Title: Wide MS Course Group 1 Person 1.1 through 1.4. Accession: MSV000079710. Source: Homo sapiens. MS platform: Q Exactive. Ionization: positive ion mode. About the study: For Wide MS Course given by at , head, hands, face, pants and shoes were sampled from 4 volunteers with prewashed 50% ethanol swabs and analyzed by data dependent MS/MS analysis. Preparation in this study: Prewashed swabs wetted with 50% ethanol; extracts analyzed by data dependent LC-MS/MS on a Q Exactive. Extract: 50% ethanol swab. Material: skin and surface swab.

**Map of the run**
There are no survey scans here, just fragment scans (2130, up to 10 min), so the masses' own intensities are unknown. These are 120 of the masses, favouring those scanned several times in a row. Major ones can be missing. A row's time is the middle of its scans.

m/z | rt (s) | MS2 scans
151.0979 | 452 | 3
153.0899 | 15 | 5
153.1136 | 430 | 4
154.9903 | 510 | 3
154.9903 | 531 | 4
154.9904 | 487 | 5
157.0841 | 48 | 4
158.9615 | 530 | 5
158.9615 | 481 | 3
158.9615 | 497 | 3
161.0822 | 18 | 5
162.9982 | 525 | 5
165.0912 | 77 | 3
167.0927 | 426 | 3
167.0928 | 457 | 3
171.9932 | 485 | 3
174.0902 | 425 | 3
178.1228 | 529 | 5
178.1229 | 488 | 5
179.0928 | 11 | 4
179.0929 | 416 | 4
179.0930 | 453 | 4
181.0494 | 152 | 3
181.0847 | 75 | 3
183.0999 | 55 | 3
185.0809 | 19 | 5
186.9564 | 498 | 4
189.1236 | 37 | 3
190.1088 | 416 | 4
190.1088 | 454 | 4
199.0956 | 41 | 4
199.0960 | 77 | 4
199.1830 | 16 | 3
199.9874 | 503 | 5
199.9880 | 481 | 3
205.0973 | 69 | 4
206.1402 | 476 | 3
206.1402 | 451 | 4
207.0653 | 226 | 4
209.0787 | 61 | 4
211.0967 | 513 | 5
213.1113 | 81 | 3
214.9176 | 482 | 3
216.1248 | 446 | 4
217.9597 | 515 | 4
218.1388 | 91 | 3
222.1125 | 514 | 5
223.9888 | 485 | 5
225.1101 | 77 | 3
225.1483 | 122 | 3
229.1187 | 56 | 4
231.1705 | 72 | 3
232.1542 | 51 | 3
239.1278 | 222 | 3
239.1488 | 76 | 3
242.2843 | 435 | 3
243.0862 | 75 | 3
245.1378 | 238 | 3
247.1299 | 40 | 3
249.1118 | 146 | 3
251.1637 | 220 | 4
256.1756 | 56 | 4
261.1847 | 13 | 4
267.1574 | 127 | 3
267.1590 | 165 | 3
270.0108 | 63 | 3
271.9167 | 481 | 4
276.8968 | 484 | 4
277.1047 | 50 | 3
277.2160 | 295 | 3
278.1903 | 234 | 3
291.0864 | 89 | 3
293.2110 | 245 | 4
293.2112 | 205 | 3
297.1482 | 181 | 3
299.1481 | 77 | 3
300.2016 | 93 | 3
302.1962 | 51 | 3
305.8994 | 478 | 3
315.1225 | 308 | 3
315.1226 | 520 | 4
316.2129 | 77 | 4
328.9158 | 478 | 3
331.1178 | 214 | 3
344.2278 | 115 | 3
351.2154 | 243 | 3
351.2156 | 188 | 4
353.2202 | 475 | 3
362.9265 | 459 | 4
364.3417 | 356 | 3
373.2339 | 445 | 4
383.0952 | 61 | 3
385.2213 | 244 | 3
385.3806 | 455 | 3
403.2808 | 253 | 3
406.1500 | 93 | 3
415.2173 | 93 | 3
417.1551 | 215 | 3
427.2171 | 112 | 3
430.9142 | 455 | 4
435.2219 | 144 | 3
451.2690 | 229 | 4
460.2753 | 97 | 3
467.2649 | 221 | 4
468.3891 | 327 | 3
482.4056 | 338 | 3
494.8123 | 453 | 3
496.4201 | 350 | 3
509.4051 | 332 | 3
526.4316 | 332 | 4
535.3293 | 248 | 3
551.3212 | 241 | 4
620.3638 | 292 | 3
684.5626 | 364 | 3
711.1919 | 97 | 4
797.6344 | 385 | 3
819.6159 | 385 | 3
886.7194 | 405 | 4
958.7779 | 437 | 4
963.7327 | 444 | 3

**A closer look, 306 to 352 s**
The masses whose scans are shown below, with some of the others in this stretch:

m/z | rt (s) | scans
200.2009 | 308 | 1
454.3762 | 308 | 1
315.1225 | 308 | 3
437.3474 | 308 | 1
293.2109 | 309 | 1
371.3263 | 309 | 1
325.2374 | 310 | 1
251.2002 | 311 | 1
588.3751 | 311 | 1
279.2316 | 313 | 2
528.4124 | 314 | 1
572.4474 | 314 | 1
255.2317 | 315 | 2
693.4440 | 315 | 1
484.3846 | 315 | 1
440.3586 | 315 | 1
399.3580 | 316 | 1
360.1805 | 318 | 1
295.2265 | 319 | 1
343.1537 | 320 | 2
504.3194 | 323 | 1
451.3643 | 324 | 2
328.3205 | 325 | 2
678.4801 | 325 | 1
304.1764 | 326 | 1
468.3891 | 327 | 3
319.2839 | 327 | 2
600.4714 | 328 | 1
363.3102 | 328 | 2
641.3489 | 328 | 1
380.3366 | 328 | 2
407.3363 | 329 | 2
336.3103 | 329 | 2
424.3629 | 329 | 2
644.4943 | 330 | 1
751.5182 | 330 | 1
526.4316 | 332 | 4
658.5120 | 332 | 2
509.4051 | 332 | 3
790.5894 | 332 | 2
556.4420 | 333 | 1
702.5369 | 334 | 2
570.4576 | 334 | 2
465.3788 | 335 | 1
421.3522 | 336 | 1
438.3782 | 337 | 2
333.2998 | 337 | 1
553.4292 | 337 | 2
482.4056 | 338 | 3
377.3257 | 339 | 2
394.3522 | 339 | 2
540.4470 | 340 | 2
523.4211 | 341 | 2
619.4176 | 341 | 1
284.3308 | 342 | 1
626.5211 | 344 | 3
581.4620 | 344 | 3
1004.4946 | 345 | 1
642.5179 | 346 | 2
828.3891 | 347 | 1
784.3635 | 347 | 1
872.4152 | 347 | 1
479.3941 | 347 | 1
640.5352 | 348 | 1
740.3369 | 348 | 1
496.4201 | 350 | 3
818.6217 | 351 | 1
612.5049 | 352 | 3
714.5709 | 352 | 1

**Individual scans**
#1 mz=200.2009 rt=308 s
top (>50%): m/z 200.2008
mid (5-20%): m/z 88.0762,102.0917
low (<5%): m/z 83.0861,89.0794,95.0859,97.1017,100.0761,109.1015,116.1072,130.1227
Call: [M+H]+ of C12H25NO; probably Dodecanamide, CCCCCCCCCCCC(N)=O or a near isomer. Likely class: Fatty Acyls.
Annotated peaks: 83.0861 = C6H11+; 88.0762 = C4H10NO+; 95.0859 = C7H11+; 97.1017 = C7H13+; 100.0761 = C5H10NO+; 102.0917 = C5H12NO+ (C7H14 lost); 109.1015 = C8H13+; 116.1072 = C6H14NO+ (C6H12 lost); 130.1227 = C7H16NO+ (C5H10 lost); 200.2008 = C12H26NO+ (precursor)

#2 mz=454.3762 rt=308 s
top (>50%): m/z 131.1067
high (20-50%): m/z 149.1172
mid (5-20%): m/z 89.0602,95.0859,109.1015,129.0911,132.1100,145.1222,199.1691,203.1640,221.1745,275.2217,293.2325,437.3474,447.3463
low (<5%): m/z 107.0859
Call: By mass alone: 149.1172 C7H17O3+, 131.1067 C7H15O2+, 129.0911 C7H13O2+, 109.1015 C8H13+, 95.0859 C7H11+, 89.0602 C4H9O2+.

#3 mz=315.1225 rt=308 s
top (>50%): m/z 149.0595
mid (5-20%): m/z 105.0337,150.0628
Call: Tentatively Diethylene glycol dibenzoate, O=C(OCCOCCOC(=O)c1ccccc1)c1ccccc1 (C18H18O5, [M+H]+).
Annotated peaks: 105.0337 = C7H5O+; 149.0595 = C9H9O2+
Ranked candidates for C18H18O5 [M+H]+: Diethylene glycol dibenzoate, O=C(OCCOCCOC(=O)c1ccccc1)c1ccccc1 52%; none of these 48%

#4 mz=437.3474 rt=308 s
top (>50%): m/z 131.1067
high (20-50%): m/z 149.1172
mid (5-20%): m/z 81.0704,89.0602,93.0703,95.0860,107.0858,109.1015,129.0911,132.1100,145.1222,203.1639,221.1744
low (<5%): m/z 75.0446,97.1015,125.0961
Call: Ranked ion formulas (unconfirmed): C23H49O7+ 0.62. Top candidate: [M+H]+ of C23H48O7. If C23H49O7+: peaks explained: 221.1744 C11H25O4+, 203.1639 C11H23O3+, 149.1172 C7H17O3+, 145.1222 C8H17O2+, 131.1067 C7H15O2+, 129.0911 C7H13O2+, 125.0961 C8H13O+, 109.1015 C8H13+, 107.0858 C8H11+, 97.1015 C7H13+, 95.0860 C7H11+, 93.0703 C7H9+, 89.0602 C4H9O2+, 81.0704 C6H9+, 75.0446 C3H7O2+.

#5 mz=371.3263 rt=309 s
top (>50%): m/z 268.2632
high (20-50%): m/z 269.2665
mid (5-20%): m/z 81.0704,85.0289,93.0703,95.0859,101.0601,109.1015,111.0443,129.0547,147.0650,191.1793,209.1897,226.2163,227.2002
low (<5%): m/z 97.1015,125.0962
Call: The ion is C21H43N2O3+.
Annotated peaks: 81.0704 = C6H9+; 85.0289 = C4H5O2+; 93.0703 = C7H9+; 95.0859 = C7H11+; 97.1015 = C7H13+; 101.0601 = C5H9O2+; 109.1015 = C8H13+; 111.0443 = C6H7O2+; 125.0962 = C8H13O+; 129.0547 = C6H9O3+; 191.1793 = C14H23+; 209.1897 = C14H25O+; 226.2163 = C14H28NO+; 227.2002 = C14H27O2+; 268.2632 = C17H34NO+

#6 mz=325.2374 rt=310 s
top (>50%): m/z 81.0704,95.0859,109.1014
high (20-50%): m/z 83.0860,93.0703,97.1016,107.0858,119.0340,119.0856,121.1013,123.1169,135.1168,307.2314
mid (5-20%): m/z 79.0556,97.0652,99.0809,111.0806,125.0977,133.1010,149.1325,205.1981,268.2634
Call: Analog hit: FA 18:2;O | [M+H]+ | delta +27.9949 | +CO. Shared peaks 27, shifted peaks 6. Formula C19H32O4, [M+H]+. The link is tentative.
Annotated peaks: 81.0704 = C6H9+; 83.0860 = C6H11+; 93.0703 = C7H9+; 95.0859 = C7H11+; 97.0652 = C6H9O+; 97.1016 = C7H13+; 99.0809 = C6H11O+; 107.0858 = C8H11+; 109.1014 = C8H13+; 111.0806 = C7H11O+; 119.0856 = C9H11+; 121.1013 = C9H13+; 123.1169 = C9H15+; 133.1010 = C10H13+; 135.1168 = C10H15+; 149.1325 = C11H17+

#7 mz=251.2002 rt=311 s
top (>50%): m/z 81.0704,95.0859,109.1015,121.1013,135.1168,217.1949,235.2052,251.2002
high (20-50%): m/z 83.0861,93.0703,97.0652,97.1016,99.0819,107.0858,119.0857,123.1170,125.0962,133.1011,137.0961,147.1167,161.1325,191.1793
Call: The ion is C16H27O2+.
Annotated peaks: 81.0704 = C6H9+; 83.0861 = C6H11+; 93.0703 = C7H9+; 95.0859 = C7H11+; 97.0652 = C6H9O+; 97.1016 = C7H13+; 107.0858 = C8H11+; 109.1015 = C8H13+; 119.0857 = C9H11+; 121.1013 = C9H13+; 123.1170 = C9H15+; 125.0962 = C8H13O+; 133.1011 = C10H13+; 135.1168 = C10H15+; 137.0961 = C9H13O+; 147.1167 = C11H15+; 161.1325 = C12H17+ (C4H10O2 lost); 191.1793 = C14H23+ (C2H4O2 lost); 251.2002 = C16H27O2+ (precursor)

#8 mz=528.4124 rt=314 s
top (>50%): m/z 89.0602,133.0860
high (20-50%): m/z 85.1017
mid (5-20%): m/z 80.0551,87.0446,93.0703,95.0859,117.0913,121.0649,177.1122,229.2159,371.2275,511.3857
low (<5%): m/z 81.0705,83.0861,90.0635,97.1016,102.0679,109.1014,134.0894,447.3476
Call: Ion C26H58NO9+, likely [M+NH4]+ of C26H54O9; structure open. Likely class: Organooxygen compounds.
Annotated peaks: 81.0705 = C6H9+; 83.0861 = C6H11+; 85.1017 = C6H13+; 87.0446 = C4H7O2+; 89.0602 = C4H9O2+; 93.0703 = C7H9+; 95.0859 = C7H11+; 97.1016 = C7H13+; 109.1014 = C8H13+; 117.0913 = C6H13O2+; 121.0649 = C8H9O+; 133.0860 = C6H13O3+; 177.1122 = C8H17O4+; 229.2159 = C14H29O2+; 371.2275 = C16H35O9+; 511.3857 = C26H55O9+ (NH3 lost)
Ranked candidates for C26H54O9 [M+NH4]+: CCCCCCCCCCOCCOCCOCCOCCOCCOCCOCCOCCO 46%; CC(C)CCCCCCCOCCOCCOCCOCCOCCOCCOCCOCCO 5%; none of these 49%

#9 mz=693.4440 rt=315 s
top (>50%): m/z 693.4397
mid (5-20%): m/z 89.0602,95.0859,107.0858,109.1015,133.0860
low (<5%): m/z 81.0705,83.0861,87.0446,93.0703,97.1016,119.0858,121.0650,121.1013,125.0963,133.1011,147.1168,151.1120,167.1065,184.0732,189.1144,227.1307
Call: Ranked ion formulas (unconfirmed): C34H66N2O10P+ 0.11. By mass alone: 151.1120 C10H15O+, 147.1168 C11H15+, 133.1011 C10H13+, 133.0860 C6H13O3+, 125.0963 C8H13O+, 121.1013 C9H13+, 121.0650 C8H9O+, 119.0858 C9H11+, 109.1015 C8H13+, 107.0858 C8H11+, 97.1016 C7H13+, 95.0859 C7H11+, 93.0703 C7H9+, 89.0602 C4H9O2+, 87.0446 C4H7O2+, 83.0861 C6H11+, 81.0705 C6H9+. Commonly read as 133.0860 (polyethylene glycol unit), 89.0602 (polyethylene glycol unit), though other structures fit.

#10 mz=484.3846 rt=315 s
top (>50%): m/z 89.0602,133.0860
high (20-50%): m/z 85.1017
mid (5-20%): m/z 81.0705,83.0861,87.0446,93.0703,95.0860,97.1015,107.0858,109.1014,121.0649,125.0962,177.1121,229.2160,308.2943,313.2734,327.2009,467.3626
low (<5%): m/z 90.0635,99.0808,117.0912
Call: Ion C24H54NO8+, likely [M+NH4]+ of C24H50O8; structure open. Likely class: Organooxygen compounds.
Annotated peaks: 81.0705 = C6H9+; 83.0861 = C6H11+; 85.1017 = C6H13+; 87.0446 = C4H7O2+; 89.0602 = C4H9O2+; 93.0703 = C7H9+; 95.0860 = C7H11+; 97.1015 = C7H13+; 99.0808 = C6H11O+; 107.0858 = C8H11+; 109.1014 = C8H13+; 117.0912 = C6H13O2+; 121.0649 = C8H9O+; 125.0962 = C8H13O+; 133.0860 = C6H13O3+; 177.1121 = C8H17O4+; 229.2160 = C14H29O2+; 327.2009 = C14H31O8+
Ranked candidates for C24H50O8 [M+NH4]+: CCCCCCCCCCOCCOCCOCCOCCOCCOCCOCCO 50%; none of these 50%

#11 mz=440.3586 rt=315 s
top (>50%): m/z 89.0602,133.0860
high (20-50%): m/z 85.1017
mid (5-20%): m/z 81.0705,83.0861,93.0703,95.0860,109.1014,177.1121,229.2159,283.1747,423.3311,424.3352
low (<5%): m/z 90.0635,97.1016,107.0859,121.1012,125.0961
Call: Ion C22H50NO7+, likely [M+NH4]+ of C22H46O7; structure open. Likely class: Organooxygen compounds.
Annotated peaks: 81.0705 = C6H9+; 83.0861 = C6H11+; 85.1017 = C6H13+; 89.0602 = C4H9O2+; 93.0703 = C7H9+; 95.0860 = C7H11+; 97.1016 = C7H13+; 107.0859 = C8H11+; 109.1014 = C8H13+; 121.1012 = C9H13+; 125.0961 = C8H13O+; 133.0860 = C6H13O3+; 177.1121 = C8H17O4+; 229.2159 = C14H29O2+; 283.1747 = C12H27O7+; 423.3311 = C22H47O7+ (NH3 lost)
Ranked candidates for C22H46O7 [M+NH4]+: CCCCCCCCCCOCCOCCOCCOCCOCCOCCO 45%; CC(C)CCCCCCCOCCOCCOCCOCCOCCOCCO 6%; none of these 49%

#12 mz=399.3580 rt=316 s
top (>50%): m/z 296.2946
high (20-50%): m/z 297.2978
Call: [M+H]+ of C23H46N2O3; probably pendecamaine, CCCCCCCCCCCCCCCC(=O)NCCC[N+](C)(C)CC(=O)[O-] or a near isomer. Likely class: Carboxylic acids and derivatives.
Annotated peaks: 296.2946 = C19H38NO+

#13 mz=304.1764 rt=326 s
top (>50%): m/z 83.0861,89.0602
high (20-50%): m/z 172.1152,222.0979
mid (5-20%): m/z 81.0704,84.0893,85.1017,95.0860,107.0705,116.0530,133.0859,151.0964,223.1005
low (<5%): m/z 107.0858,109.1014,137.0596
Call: Ranked ion formulas (unconfirmed): C14H26NO6+ 0.26. By mass alone: 133.0859 C6H13O3+, 107.0705 C4H11O3+, 95.0860 C7H11+, 89.0602 C4H9O2+, 85.1017 C6H13+, 83.0861 C6H11+, 81.0704 C6H9+. Commonly read as 89.0602 (polyethylene glycol unit), though other structures fit.

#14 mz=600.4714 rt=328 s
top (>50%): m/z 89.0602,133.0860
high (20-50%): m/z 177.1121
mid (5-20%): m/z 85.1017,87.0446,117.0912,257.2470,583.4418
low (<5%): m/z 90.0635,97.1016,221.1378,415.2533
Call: By mass alone: 133.0860 C6H13O3+, 117.0912 C6H13O2+, 89.0602 C4H9O2+, 87.0446 C4H7O2+, 85.1017 C6H13+. Commonly read as 133.0860 (polyethylene glycol unit), 89.0602 (polyethylene glycol unit), though other structures fit.

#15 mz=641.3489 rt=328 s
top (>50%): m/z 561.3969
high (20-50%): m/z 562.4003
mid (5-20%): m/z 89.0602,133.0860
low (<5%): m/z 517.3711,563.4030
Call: By mass alone: 133.0860 C6H13O3+, 89.0602 C4H9O2+.

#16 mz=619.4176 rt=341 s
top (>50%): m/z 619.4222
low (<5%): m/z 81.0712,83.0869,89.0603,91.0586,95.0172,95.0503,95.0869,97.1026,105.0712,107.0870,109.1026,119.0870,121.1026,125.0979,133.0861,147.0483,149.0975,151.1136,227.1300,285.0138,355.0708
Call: Ion C34H60NaO8+, likely [M+Na]+ of C34H60O8; structure open.

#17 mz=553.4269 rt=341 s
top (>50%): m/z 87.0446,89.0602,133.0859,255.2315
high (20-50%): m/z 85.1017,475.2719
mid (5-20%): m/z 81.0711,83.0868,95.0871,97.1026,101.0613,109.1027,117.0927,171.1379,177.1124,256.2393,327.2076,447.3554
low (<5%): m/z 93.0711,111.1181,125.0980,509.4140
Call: By mass alone: 133.0859 C6H13O3+, 89.0602 C4H9O2+, 87.0446 C4H7O2+, 85.1017 C6H13+. Commonly read as 133.0859 (polyethylene glycol unit), 89.0602 (polyethylene glycol unit), though other structures fit.

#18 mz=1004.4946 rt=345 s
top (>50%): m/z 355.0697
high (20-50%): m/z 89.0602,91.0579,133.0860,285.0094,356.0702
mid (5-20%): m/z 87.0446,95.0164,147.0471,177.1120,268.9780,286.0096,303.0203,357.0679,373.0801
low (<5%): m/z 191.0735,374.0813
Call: By mass alone: 133.0860 C6H13O3+, 89.0602 C4H9O2+, 87.0446 C4H7O2+. Commonly read as 133.0860 (polyethylene glycol unit), 89.0602 (polyethylene glycol unit), though other structures fit.

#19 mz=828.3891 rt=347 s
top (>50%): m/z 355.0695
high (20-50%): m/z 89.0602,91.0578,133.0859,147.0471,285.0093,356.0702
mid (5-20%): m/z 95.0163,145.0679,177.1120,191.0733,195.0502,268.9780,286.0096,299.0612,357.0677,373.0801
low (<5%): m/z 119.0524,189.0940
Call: By mass alone: 133.0859 C6H13O3+, 89.0602 C4H9O2+. Commonly read as 133.0859 (polyethylene glycol unit), 89.0602 (polyethylene glycol unit), though other structures fit.

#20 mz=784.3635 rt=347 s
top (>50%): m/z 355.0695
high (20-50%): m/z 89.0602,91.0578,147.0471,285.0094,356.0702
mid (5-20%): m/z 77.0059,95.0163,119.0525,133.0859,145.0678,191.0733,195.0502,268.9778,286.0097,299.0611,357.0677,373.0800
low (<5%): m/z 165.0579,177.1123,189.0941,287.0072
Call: By mass alone: 133.0859 C6H13O3+, 89.0602 C4H9O2+. Commonly read as 133.0859 (polyethylene glycol unit), 89.0602 (polyethylene glycol unit), though other structures fit.

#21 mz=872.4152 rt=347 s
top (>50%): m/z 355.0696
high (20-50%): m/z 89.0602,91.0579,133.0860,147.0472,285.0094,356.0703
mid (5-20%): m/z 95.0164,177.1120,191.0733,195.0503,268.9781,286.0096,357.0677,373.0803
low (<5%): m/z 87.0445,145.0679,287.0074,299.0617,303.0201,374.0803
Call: By mass alone: 133.0860 C6H13O3+, 89.0602 C4H9O2+. Commonly read as 133.0860 (polyethylene glycol unit), 89.0602 (polyethylene glycol unit), though other structures fit.

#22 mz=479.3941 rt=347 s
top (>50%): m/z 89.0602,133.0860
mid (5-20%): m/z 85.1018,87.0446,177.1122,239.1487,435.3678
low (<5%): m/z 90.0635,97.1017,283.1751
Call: [M+H]+ of C26H54O7; a weak lead is 3,6,9,12,15,18-Hexaoxadotriacontan-1-ol, CCCCCCCCCCCCCCOCCOCCOCCOCCOCCOCCO or something close to it. Likely class: Organooxygen compounds.
Annotated peaks: 85.1018 = C6H13+; 87.0446 = C4H7O2+; 97.1017 = C7H13+; 239.1487 = C10H23O6+; 283.1751 = C12H27O7+; 435.3678 = C24H51O6+ (C2H4O lost)

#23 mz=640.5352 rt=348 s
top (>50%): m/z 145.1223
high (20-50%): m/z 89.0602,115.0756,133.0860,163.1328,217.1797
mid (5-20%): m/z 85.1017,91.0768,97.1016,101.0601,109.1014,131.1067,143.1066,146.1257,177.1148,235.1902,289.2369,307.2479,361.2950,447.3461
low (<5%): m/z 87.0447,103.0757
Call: Ion formula probably C34H74NO9+.
Annotated peaks: 85.1017 = C6H13+; 87.0447 = C4H7O2+; 97.1016 = C7H13+; 101.0601 = C5H9O2+; 103.0757 = C5H11O2+; 109.1014 = C8H13+; 115.0756 = C6H11O2+; 131.1067 = C7H15O2+; 143.1066 = C8H15O2+; 145.1223 = C8H17O2+; 163.1328 = C8H19O3+; 217.1797 = C12H25O3+; 235.1902 = C12H27O4+; 289.2369 = C16H33O4+; 307.2479 = C16H35O5+

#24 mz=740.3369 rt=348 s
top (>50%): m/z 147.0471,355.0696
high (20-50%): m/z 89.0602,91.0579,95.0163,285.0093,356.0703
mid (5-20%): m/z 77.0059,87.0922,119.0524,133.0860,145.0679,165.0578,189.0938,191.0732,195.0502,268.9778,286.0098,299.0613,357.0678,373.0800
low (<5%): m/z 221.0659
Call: By mass alone: 133.0860 C6H13O3+, 89.0602 C4H9O2+, 87.0922 C4H11N2+. Commonly read as 89.0602 (polyethylene glycol unit), though other structures fit.

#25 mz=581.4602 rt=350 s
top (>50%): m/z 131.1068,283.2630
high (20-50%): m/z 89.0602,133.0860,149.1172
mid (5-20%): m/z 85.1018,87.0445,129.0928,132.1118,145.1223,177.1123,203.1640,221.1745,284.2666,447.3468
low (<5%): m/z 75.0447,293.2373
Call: Ion C31H65O9+, likely [M+H]+ of C31H64O9; structure open. This scan alone may not settle the call.
Annotated peaks: 75.0447 = C3H7O2+; 85.1018 = C6H13+; 87.0445 = C4H7O2+; 131.1068 = C7H15O2+; 145.1223 = C8H17O2+; 149.1172 = C7H17O3+; 203.1640 = C11H23O3+; 221.1745 = C11H25O4+; 283.2630 = C18H35O2+
Ranked candidates for C31H64O9 [M+H]+: CCCCCCCCCCCCCCCOCCOCCOCCOCCOCCOCCOCCOCCO 28%; none of these 72%

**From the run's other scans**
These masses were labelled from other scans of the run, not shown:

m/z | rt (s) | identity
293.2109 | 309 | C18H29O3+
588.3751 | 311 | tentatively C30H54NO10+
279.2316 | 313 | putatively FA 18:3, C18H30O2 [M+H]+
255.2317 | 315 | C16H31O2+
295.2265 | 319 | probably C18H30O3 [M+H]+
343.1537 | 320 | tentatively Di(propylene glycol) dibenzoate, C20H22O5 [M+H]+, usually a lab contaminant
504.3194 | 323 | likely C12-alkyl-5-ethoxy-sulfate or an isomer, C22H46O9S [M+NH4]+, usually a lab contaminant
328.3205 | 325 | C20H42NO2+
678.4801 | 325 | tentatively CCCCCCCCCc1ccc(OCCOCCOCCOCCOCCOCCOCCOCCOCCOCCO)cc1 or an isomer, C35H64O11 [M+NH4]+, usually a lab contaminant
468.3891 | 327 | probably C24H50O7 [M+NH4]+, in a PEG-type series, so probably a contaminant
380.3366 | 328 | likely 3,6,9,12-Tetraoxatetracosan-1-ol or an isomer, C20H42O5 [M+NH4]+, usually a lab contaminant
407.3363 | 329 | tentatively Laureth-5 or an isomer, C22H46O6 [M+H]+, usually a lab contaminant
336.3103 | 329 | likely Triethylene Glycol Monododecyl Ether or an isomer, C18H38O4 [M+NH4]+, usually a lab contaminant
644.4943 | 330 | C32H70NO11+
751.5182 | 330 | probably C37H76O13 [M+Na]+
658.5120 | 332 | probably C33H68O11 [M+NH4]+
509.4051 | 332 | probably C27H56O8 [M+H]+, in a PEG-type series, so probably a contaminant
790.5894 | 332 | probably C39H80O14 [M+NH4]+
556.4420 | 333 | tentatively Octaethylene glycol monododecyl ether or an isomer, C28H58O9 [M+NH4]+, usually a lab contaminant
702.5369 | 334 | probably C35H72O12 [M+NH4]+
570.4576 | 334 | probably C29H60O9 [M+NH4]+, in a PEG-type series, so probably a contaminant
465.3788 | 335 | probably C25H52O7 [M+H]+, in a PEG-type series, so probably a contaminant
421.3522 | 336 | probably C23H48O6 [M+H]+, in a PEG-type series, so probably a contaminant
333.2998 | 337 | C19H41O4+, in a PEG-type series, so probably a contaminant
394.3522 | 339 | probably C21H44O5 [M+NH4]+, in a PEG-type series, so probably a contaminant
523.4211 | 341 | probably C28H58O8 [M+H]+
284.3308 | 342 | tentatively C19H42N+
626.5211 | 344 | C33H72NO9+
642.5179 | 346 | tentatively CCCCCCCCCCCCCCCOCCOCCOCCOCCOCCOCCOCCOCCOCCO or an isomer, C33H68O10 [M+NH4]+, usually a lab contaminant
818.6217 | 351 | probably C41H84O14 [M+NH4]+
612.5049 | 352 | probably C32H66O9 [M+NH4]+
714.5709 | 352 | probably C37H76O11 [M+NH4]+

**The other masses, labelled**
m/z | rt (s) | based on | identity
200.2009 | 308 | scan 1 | likely Dodecanamide or an isomer, C12H25NO [M+H]+, usually a lab contaminant
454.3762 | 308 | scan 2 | not assigned
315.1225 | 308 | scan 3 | tentatively Diethylene glycol dibenzoate, C18H18O5 [M+H]+, usually a lab contaminant
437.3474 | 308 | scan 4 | not assigned
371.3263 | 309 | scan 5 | C21H43N2O3+
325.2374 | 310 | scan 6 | probably C19H32O4 [M+H]+
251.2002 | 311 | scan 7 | C16H27O2+
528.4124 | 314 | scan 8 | probably C26H54O9 [M+NH4]+
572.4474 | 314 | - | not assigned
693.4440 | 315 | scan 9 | not assigned
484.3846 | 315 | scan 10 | probably C24H50O8 [M+NH4]+
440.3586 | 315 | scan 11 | probably C22H46O7 [M+NH4]+
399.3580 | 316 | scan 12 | likely pendecamaine or an isomer, C23H46N2O3 [M+H]+, usually a lab contaminant
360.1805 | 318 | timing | probably [M+NH4]+ of the molecule that gives 343.1537 (tentatively Di(propylene glycol) dibenzoate), usually a lab contaminant
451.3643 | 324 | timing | probably [M+H]+ of the molecule that gives 468.3891 (C24H50O7), in a PEG-type series, so probably a contaminant
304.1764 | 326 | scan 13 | not assigned
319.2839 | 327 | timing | probably [M+H]+ of the molecule that gives 336.3103 (likely Triethylene Glycol Monododecyl Ether or an isomer), usually a lab contaminant
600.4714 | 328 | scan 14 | not assigned
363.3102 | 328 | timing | probably [M+H]+ of the molecule that gives 380.3366 (likely 3,6,9,12-Tetraoxatetracosan-1-ol or an isomer), usually a lab contaminant
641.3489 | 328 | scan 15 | not assigned
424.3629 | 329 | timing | probably [M+NH4]+ of the molecule that gives 407.3363 (tentatively Laureth-5 or an isomer), usually a lab contaminant
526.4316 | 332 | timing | probably [M+NH4]+ of the molecule that gives 509.4051 (C27H56O8), in a PEG-type series, so probably a contaminant
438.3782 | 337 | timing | probably [M+NH4]+ of the molecule that gives 421.3522 (C23H48O6), in a PEG-type series, so probably a contaminant
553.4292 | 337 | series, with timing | probably [M+H]+ of the molecule that gives 570.4576 (C29H60O9), in a PEG-type series, so probably a contaminant
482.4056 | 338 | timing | probably [M+NH4]+ of the molecule that gives 465.3788 (C25H52O7), in a PEG-type series, so probably a contaminant
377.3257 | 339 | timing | probably [M+H]+ of the molecule that gives 394.3522 (C21H44O5), in a PEG-type series, so probably a contaminant
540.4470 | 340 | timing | probably [M+NH4]+ of the molecule that gives 523.4211 (C28H58O8)
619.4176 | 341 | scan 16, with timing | probably C34H60O8 [M+Na]+, though it may just be [M+K]+ of the molecule that gives 581.4620 (C31H64O9)
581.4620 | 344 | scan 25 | probably C31H64O9 [M+H]+
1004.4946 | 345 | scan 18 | not assigned
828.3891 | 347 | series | likely a PEG-type polymer or detergent, in a series with steps of C2H4O
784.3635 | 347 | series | likely a PEG-type polymer or detergent, in a series with steps of C2H4O
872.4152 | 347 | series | likely a PEG-type polymer or detergent, in a series with steps of C2H4O
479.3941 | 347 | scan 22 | tentatively 3,6,9,12,15,18-Hexaoxadotriacontan-1-ol or an isomer, C26H54O7 [M+H]+, usually a lab contaminant
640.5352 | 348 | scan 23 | tentatively C34H74NO9+, in a PEG-type series, so probably a contaminant
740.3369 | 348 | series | likely a PEG-type polymer or detergent, in a series with steps of C2H4O
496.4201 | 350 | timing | probably [M+NH4]+ of the molecule that gives 479.3941 (tentatively 3,6,9,12,15,18-Hexaoxadotriacontan-1-ol or an isomer), usually a lab contaminant

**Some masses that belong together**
- At 320 s, 2 masses probably come from one molecule, tentatively Di(propylene glycol) dibenzoate (C20H22O5), usually a lab contaminant: 343.1537 [M+H]+ and 360.1805 [M+NH4]+.
- At 327 s, 2 masses probably come from one molecule, C24H50O7, in a PEG-type series, so probably a contaminant: 468.3891 [M+NH4]+ and 451.3643 [M+H]+.
- At 328 s, 2 masses probably come from one molecule, likely 3,6,9,12-Tetraoxatetracosan-1-ol or an isomer (C20H42O5), usually a lab contaminant: 380.3366 [M+NH4]+ and 363.3102 [M+H]+.
- At 329 s, 2 masses probably come from one molecule, tentatively Laureth-5 or an isomer (C22H46O6), usually a lab contaminant: 407.3363 [M+H]+ and 424.3629 [M+NH4]+.
- At 329 s, 2 masses probably come from one molecule, likely Triethylene Glycol Monododecyl Ether or an isomer (C18H38O4), usually a lab contaminant: 336.3103 [M+NH4]+ and 319.2839 [M+H]+.
- At 332 s, 2 masses probably come from one molecule, C27H56O8, in a PEG-type series, so probably a contaminant: 509.4051 [M+H]+ and 526.4316 [M+NH4]+.
- At 334 s, 2 masses probably come from one molecule, C29H60O9, in a PEG-type series, so probably a contaminant: 570.4576 [M+NH4]+ and 553.4292 [M+H]+.
- At 335 s, 2 masses probably come from one molecule, C25H52O7, in a PEG-type series, so probably a contaminant: 465.3788 [M+H]+ and 482.4056 [M+NH4]+.
- At 336 s, 2 masses probably come from one molecule, C23H48O6, in a PEG-type series, so probably a contaminant: 421.3522 [M+H]+ and 438.3782 [M+NH4]+.
- At 339 s, 2 masses probably come from one molecule, C21H44O5, in a PEG-type series, so probably a contaminant: 394.3522 [M+NH4]+ and 377.3257 [M+H]+.
- At 341 s, 2 masses probably come from one molecule, C28H58O8: 523.4211 [M+H]+ and 540.4470 [M+NH4]+.
- At 347 s, 2 masses probably come from one molecule, tentatively 3,6,9,12,15,18-Hexaoxadotriacontan-1-ol or an isomer (C26H54O7), usually a lab contaminant: 479.3941 [M+H]+ and 496.4201 [M+NH4]+.